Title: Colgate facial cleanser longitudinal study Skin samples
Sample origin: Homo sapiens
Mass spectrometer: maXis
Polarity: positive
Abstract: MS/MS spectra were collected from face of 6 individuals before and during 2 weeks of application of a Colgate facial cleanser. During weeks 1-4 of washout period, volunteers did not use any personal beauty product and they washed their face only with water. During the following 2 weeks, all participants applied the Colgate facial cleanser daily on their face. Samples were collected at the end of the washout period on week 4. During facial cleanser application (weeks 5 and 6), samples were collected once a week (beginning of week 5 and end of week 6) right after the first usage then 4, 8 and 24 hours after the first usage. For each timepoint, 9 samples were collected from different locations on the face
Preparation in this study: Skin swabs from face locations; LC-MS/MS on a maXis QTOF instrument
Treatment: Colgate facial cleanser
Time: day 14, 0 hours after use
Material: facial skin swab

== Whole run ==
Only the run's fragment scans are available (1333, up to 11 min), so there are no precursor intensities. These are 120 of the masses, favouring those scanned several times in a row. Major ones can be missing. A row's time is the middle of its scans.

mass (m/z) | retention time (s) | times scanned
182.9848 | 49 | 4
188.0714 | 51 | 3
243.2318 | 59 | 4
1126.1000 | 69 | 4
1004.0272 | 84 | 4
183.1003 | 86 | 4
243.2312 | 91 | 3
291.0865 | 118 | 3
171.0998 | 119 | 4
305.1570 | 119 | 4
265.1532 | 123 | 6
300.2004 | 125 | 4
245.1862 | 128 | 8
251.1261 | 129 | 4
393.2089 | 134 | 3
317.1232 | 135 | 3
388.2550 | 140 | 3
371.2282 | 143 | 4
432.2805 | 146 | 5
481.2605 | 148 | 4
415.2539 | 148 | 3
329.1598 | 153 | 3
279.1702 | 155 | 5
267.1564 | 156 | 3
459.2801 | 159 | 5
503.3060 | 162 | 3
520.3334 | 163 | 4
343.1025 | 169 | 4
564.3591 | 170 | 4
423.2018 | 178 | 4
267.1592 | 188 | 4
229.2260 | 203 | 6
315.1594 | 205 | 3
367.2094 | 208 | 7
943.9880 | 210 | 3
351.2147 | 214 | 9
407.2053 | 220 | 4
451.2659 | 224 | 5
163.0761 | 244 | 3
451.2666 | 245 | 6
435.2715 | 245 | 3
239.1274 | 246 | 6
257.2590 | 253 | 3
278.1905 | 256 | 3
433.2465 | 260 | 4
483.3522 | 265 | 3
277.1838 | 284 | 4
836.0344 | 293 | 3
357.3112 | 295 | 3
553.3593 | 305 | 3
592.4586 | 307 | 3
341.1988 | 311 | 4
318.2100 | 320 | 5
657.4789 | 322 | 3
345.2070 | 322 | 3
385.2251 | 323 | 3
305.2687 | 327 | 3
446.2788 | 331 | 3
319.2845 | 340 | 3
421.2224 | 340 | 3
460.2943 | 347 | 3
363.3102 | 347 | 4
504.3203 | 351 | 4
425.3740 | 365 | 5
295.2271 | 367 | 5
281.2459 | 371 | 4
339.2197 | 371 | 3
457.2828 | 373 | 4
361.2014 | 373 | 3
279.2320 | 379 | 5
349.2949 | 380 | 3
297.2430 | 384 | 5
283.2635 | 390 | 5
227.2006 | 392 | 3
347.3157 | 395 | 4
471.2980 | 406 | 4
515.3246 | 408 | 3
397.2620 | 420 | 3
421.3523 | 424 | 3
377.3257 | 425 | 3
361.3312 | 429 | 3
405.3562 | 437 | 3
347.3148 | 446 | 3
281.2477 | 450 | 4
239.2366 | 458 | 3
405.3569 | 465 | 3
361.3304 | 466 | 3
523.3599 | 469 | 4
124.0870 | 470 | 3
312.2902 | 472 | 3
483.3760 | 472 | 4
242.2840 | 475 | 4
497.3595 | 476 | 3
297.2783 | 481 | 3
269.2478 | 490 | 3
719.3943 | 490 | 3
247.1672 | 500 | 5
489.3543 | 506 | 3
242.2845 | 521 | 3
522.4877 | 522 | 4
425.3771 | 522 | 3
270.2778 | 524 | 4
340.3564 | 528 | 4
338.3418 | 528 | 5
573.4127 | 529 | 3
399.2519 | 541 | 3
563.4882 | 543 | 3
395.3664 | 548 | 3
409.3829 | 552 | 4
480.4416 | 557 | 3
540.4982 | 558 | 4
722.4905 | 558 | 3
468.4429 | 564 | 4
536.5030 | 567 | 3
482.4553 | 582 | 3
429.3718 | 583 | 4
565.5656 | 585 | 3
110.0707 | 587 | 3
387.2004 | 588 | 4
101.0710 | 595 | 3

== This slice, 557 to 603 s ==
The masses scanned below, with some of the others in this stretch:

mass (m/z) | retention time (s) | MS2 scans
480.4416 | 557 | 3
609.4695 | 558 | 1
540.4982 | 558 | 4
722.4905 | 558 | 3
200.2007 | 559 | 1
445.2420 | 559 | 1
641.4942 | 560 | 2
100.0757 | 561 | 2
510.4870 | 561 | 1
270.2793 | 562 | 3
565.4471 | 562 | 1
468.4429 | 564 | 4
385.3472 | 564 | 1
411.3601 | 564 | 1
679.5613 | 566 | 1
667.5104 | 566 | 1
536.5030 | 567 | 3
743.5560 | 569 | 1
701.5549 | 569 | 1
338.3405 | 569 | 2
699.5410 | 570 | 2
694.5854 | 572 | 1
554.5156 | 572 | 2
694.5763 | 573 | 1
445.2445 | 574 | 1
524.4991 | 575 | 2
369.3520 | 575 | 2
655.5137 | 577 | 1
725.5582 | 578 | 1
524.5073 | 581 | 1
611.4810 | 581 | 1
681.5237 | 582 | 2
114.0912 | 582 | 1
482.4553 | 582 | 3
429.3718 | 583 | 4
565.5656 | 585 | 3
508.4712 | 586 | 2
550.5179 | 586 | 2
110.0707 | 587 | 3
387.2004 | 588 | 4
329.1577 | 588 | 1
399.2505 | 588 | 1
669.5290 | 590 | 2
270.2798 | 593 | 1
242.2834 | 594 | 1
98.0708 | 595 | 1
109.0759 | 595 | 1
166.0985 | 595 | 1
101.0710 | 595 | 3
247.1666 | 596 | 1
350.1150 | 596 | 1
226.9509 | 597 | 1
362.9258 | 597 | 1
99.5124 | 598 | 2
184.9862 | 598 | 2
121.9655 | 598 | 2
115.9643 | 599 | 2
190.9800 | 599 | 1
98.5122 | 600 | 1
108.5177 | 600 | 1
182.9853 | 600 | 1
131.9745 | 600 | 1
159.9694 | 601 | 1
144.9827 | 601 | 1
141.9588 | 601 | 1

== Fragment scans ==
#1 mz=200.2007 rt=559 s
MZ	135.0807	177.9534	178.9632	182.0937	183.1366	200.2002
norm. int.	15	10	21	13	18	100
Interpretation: Ion formula C12H26NO+; adduct and structure open.

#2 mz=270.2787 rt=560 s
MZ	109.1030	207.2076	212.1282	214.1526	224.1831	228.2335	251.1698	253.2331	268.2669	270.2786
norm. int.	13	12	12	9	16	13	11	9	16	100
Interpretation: Ion formula probably C17H36NO+.

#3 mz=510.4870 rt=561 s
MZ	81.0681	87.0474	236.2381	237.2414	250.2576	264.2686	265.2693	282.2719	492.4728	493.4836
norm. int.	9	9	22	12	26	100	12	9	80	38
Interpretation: Probably Cer 32:1;O2, C32H63NO3, as [M+H]+. Estimated probability 0.75.
Peaks: 236.2381 = C16H30N+; 264.2686 = C18H34N+

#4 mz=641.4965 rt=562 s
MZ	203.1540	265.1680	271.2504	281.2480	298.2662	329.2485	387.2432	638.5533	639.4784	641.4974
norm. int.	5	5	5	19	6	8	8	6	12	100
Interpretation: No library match. Formula: undetermined.

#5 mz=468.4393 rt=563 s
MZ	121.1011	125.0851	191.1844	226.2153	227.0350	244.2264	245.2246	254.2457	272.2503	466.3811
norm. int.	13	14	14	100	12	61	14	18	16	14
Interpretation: Ion formula probably C29H58NO3+. Estimated probability 0.73.
Peaks: 121.1011 = C9H13+; 226.2153 = C14H28NO+; 244.2264 = C14H30NO2+

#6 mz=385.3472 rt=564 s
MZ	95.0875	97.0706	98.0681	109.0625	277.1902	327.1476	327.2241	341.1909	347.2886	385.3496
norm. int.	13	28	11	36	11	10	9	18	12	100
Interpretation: Ion formula C27H45O+; adduct and structure open. This scan alone may not settle the call. Much of the strong signal is not assigned to this ion.

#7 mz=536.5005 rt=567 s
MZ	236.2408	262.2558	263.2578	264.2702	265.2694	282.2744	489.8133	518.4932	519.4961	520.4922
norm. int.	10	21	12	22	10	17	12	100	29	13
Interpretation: C34H66NO3+; most likely C34H65NO3 as [M+H]+. No structure assigned. Estimated probability 0.83. Class: Sphingolipids.
Peaks: 262.2558 = C18H32N+; 264.2702 = C18H34N+; 518.4932 = C34H64NO2+ (loss of H2O)

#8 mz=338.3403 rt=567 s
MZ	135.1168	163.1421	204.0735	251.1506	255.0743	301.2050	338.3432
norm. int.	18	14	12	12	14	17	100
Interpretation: Ion formula probably C22H44NO+. This scan alone may not settle the call.

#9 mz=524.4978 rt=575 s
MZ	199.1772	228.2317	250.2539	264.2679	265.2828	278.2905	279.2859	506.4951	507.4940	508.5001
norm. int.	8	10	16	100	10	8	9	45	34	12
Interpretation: C33H66NO3+; most likely C33H65NO3 as [M+H]+. No structure assigned. This scan alone may not settle the call. Estimated probability 0.89.
Peaks: 228.2317 = C14H30NO+; 250.2539 = C17H32N+; 264.2679 = C18H34N+; 506.4951 = C33H64NO2+ (loss of H2O)

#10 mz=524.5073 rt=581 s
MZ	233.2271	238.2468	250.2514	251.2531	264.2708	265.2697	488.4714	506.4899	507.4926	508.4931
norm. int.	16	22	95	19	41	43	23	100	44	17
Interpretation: Ion formula C33H66NO3+; adduct and structure open. This scan alone may not settle the call. Much of the strong signal is not assigned to this ion.

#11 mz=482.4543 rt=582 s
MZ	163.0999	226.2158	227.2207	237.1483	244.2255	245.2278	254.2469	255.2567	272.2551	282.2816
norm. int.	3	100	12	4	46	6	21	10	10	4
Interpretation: C30H60NO3+; most likely C30H59NO3 as [M+H]+. No structure assigned. Estimated probability 0.89. Class: Fatty Acyls. This scan alone may not settle the call.
Peaks: 226.2158 = C14H28NO+; 254.2469 = C16H32NO+

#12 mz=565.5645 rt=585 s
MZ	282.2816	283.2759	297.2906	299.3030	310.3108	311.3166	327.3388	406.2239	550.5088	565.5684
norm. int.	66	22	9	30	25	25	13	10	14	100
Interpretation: Likely N-[2-(hexadecanoylamino)ethyl]octadecanamide, CCCCCCCCCCCCCCCCCC(=O)NCCNC(=O)CCCCCCCCCCCCCCC or a close isomer (C36H72N2O2, [M+H]+). Estimated probability 0.73. Class: Fatty Acyls. This scan alone may not settle the call.
Peaks: 282.2816 = C18H36NO+; 283.2759 = C17H35N2O+; 297.2906 = C18H37N2O+; 310.3108 = C20H40NO+; 327.3388 = C20H43N2O+; 565.5684 = C36H73N2O2+ precursor

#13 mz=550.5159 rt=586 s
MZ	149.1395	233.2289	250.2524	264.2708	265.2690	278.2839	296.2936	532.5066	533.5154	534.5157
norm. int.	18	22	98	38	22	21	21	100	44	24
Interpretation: Probably Cer 35:2;O2, C35H67NO3, as [M+H]+. Estimated probability 0.75.
Peaks: 233.2289 = C17H29+; 250.2524 = C17H32N+; 264.2708 = C18H34N+; 278.2839 = C19H36N+; 296.2936 = C19H38NO+; 532.5066 = C35H66NO2+ (loss of H2O)

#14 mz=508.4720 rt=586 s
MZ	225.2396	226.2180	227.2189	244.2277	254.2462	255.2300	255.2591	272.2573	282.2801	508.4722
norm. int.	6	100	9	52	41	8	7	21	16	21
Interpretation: Probably Cer 32:2;O2, C32H61NO3, as [M+H]+. Estimated probability 0.88.
Peaks: 226.2180 = C14H28NO+; 244.2277 = C14H30NO2+; 272.2573 = C16H34NO2+; 282.2801 = C18H36NO+; 508.4722 = C32H62NO3+ precursor

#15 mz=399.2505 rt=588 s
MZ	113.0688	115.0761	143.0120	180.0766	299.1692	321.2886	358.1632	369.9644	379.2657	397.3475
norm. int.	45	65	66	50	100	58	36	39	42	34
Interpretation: Ion formula C18H40O7P+; adduct and structure open.

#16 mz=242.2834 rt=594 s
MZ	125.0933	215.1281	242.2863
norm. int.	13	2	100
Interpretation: Ion formula C16H36N+; adduct and structure open. This scan alone may not settle the call.

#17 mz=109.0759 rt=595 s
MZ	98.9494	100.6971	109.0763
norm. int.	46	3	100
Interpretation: Ion formula probably C6H9N2+. This scan alone may not settle the call.

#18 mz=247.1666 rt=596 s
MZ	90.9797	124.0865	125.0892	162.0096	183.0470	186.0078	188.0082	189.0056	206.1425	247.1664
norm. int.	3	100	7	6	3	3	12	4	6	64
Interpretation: Ion formula C12H19N6+; adduct and structure open. This scan alone may not settle the call. Estimated probability 0.97.
Peaks: 124.0865 = C6H10N3+ (loss of C6H9N3); 247.1664 = C12H19N6+ precursor

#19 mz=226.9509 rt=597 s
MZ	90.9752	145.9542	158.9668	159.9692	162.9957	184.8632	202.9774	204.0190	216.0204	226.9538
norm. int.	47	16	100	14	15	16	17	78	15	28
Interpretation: Reads as salt cluster ion. This scan alone may not settle the call. Estimated probability 0.94.

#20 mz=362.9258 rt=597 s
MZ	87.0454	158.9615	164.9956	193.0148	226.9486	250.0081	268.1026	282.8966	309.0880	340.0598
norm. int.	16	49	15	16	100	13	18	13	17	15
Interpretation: Reads as salt cluster ion. This scan alone may not settle the call. Estimated probability 0.78.

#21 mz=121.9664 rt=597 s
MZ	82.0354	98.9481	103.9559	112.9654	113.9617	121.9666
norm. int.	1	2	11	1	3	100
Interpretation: Reads as inorganic or metal-containing ion. This scan alone may not settle the call. Estimated probability 0.63.

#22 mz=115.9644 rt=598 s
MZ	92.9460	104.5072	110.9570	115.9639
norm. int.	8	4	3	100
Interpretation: Reads as inorganic or metal-containing ion. This scan alone may not settle the call. Estimated probability 0.75.

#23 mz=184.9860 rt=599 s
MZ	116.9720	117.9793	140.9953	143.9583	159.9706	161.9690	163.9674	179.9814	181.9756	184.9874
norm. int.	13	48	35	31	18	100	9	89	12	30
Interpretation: Reads as inorganic or metal-containing ion. Estimated probability 0.80.

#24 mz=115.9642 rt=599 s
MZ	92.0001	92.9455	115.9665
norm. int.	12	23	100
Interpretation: Reads as inorganic or metal-containing ion. This scan alone may not settle the call. Estimated probability 0.75.

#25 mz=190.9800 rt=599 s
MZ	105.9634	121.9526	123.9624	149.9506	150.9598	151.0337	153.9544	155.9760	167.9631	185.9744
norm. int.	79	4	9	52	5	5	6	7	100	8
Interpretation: Reads as inorganic or metal-containing ion. Estimated probability 0.80.

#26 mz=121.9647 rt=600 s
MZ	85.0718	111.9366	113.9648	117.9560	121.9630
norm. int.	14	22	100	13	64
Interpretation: Reads as inorganic or metal-containing ion. This scan alone may not settle the call. Estimated probability 0.71.

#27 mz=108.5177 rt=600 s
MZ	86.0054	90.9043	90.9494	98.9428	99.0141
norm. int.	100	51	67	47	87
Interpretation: Reads as inorganic or metal-containing ion. This scan alone may not settle the call. Estimated probability 0.76.

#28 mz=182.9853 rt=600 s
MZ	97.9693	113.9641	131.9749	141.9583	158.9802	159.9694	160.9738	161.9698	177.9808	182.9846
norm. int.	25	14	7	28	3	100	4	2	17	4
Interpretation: Reads as inorganic or metal-containing ion. Estimated probability 0.80.

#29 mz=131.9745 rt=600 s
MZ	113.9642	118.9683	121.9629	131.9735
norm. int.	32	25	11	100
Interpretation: Reads as iron adduct ion (FeC2H6NO2+). This scan alone may not settle the call. Estimated probability 0.91.

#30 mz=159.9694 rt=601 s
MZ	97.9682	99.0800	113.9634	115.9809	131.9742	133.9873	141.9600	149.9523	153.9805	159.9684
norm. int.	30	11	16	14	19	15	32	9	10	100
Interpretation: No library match. Formula: undetermined. Losses from the precursor: H2O to 141.9600, CO to 131.9742, CO2 to 115.9809, CH2O2 to 113.9634.

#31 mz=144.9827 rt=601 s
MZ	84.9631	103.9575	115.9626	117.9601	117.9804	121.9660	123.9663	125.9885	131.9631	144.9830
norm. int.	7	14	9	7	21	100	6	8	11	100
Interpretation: Reads as inorganic or metal-containing ion. Estimated probability 0.80.

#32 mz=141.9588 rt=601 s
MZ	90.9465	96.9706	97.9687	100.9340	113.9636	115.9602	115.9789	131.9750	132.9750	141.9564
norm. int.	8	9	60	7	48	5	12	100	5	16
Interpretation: Reads as inorganic or metal-containing ion. Estimated probability 0.80.

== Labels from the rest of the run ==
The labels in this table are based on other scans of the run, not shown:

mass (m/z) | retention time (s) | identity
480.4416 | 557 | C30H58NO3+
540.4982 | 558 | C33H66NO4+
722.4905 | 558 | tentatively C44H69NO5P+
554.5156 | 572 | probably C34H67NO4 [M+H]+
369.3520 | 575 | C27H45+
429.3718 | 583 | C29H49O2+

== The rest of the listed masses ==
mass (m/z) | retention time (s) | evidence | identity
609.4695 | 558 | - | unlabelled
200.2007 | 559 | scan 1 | probably C12H26NO+
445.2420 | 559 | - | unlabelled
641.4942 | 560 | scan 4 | unlabelled
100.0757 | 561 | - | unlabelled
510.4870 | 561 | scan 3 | likely Cer 32:1;O2, C32H63NO3 [M+H]+
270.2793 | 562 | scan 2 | tentatively C17H36NO+
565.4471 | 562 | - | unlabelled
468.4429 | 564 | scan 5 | tentatively C29H58NO3+
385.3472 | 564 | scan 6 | probably C27H45O+ (the spectrum may be mixed)
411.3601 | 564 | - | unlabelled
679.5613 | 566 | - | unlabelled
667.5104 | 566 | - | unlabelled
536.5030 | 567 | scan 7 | probably C34H65NO3 [M+H]+
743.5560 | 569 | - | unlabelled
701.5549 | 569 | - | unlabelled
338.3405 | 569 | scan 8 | tentatively C22H44NO+
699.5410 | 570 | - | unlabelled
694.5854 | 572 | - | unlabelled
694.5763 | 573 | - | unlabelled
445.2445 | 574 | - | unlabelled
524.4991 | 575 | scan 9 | probably C33H65NO3 [M+H]+
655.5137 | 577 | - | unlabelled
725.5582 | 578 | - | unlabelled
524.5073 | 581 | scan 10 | probably C33H66NO3+ (the spectrum may be mixed)
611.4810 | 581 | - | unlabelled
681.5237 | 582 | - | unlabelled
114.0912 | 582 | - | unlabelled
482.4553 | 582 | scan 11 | probably C30H59NO3 [M+H]+
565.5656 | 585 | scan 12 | likely N-[2-(hexadecanoylamino)ethyl]octadecanamide or an isomer, C36H72N2O2 [M+H]+, usually a lab contaminant
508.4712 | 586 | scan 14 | likely Cer 32:2;O2, C32H61NO3 [M+H]+
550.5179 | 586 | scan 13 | likely Cer 35:2;O2, C35H67NO3 [M+H]+
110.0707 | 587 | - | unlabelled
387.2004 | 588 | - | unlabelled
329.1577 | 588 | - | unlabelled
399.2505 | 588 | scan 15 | probably C18H40O7P+
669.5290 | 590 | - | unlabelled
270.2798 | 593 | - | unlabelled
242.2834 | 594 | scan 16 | probably C16H36N+
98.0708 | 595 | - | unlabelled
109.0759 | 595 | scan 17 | tentatively C6H9N2+
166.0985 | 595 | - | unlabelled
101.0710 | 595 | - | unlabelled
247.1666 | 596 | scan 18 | probably C12H19N6+
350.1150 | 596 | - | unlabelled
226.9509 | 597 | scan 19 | probably a salt cluster ion
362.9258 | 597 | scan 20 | probably a salt cluster ion
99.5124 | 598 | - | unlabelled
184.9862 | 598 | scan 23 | probably an inorganic or metal-containing ion
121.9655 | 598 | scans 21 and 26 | probably an inorganic or metal-containing ion
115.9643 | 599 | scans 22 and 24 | probably an inorganic or metal-containing ion
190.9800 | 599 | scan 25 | probably an inorganic or metal-containing ion
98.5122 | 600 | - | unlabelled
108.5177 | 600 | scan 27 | probably an inorganic or metal-containing ion
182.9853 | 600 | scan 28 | probably an inorganic or metal-containing ion
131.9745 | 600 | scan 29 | probably an iron adduct ion
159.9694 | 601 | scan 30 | unlabelled
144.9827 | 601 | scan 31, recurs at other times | probably an inorganic or metal-containing ion (perhaps background, or a peak's tail)
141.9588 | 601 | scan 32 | probably an inorganic or metal-containing ion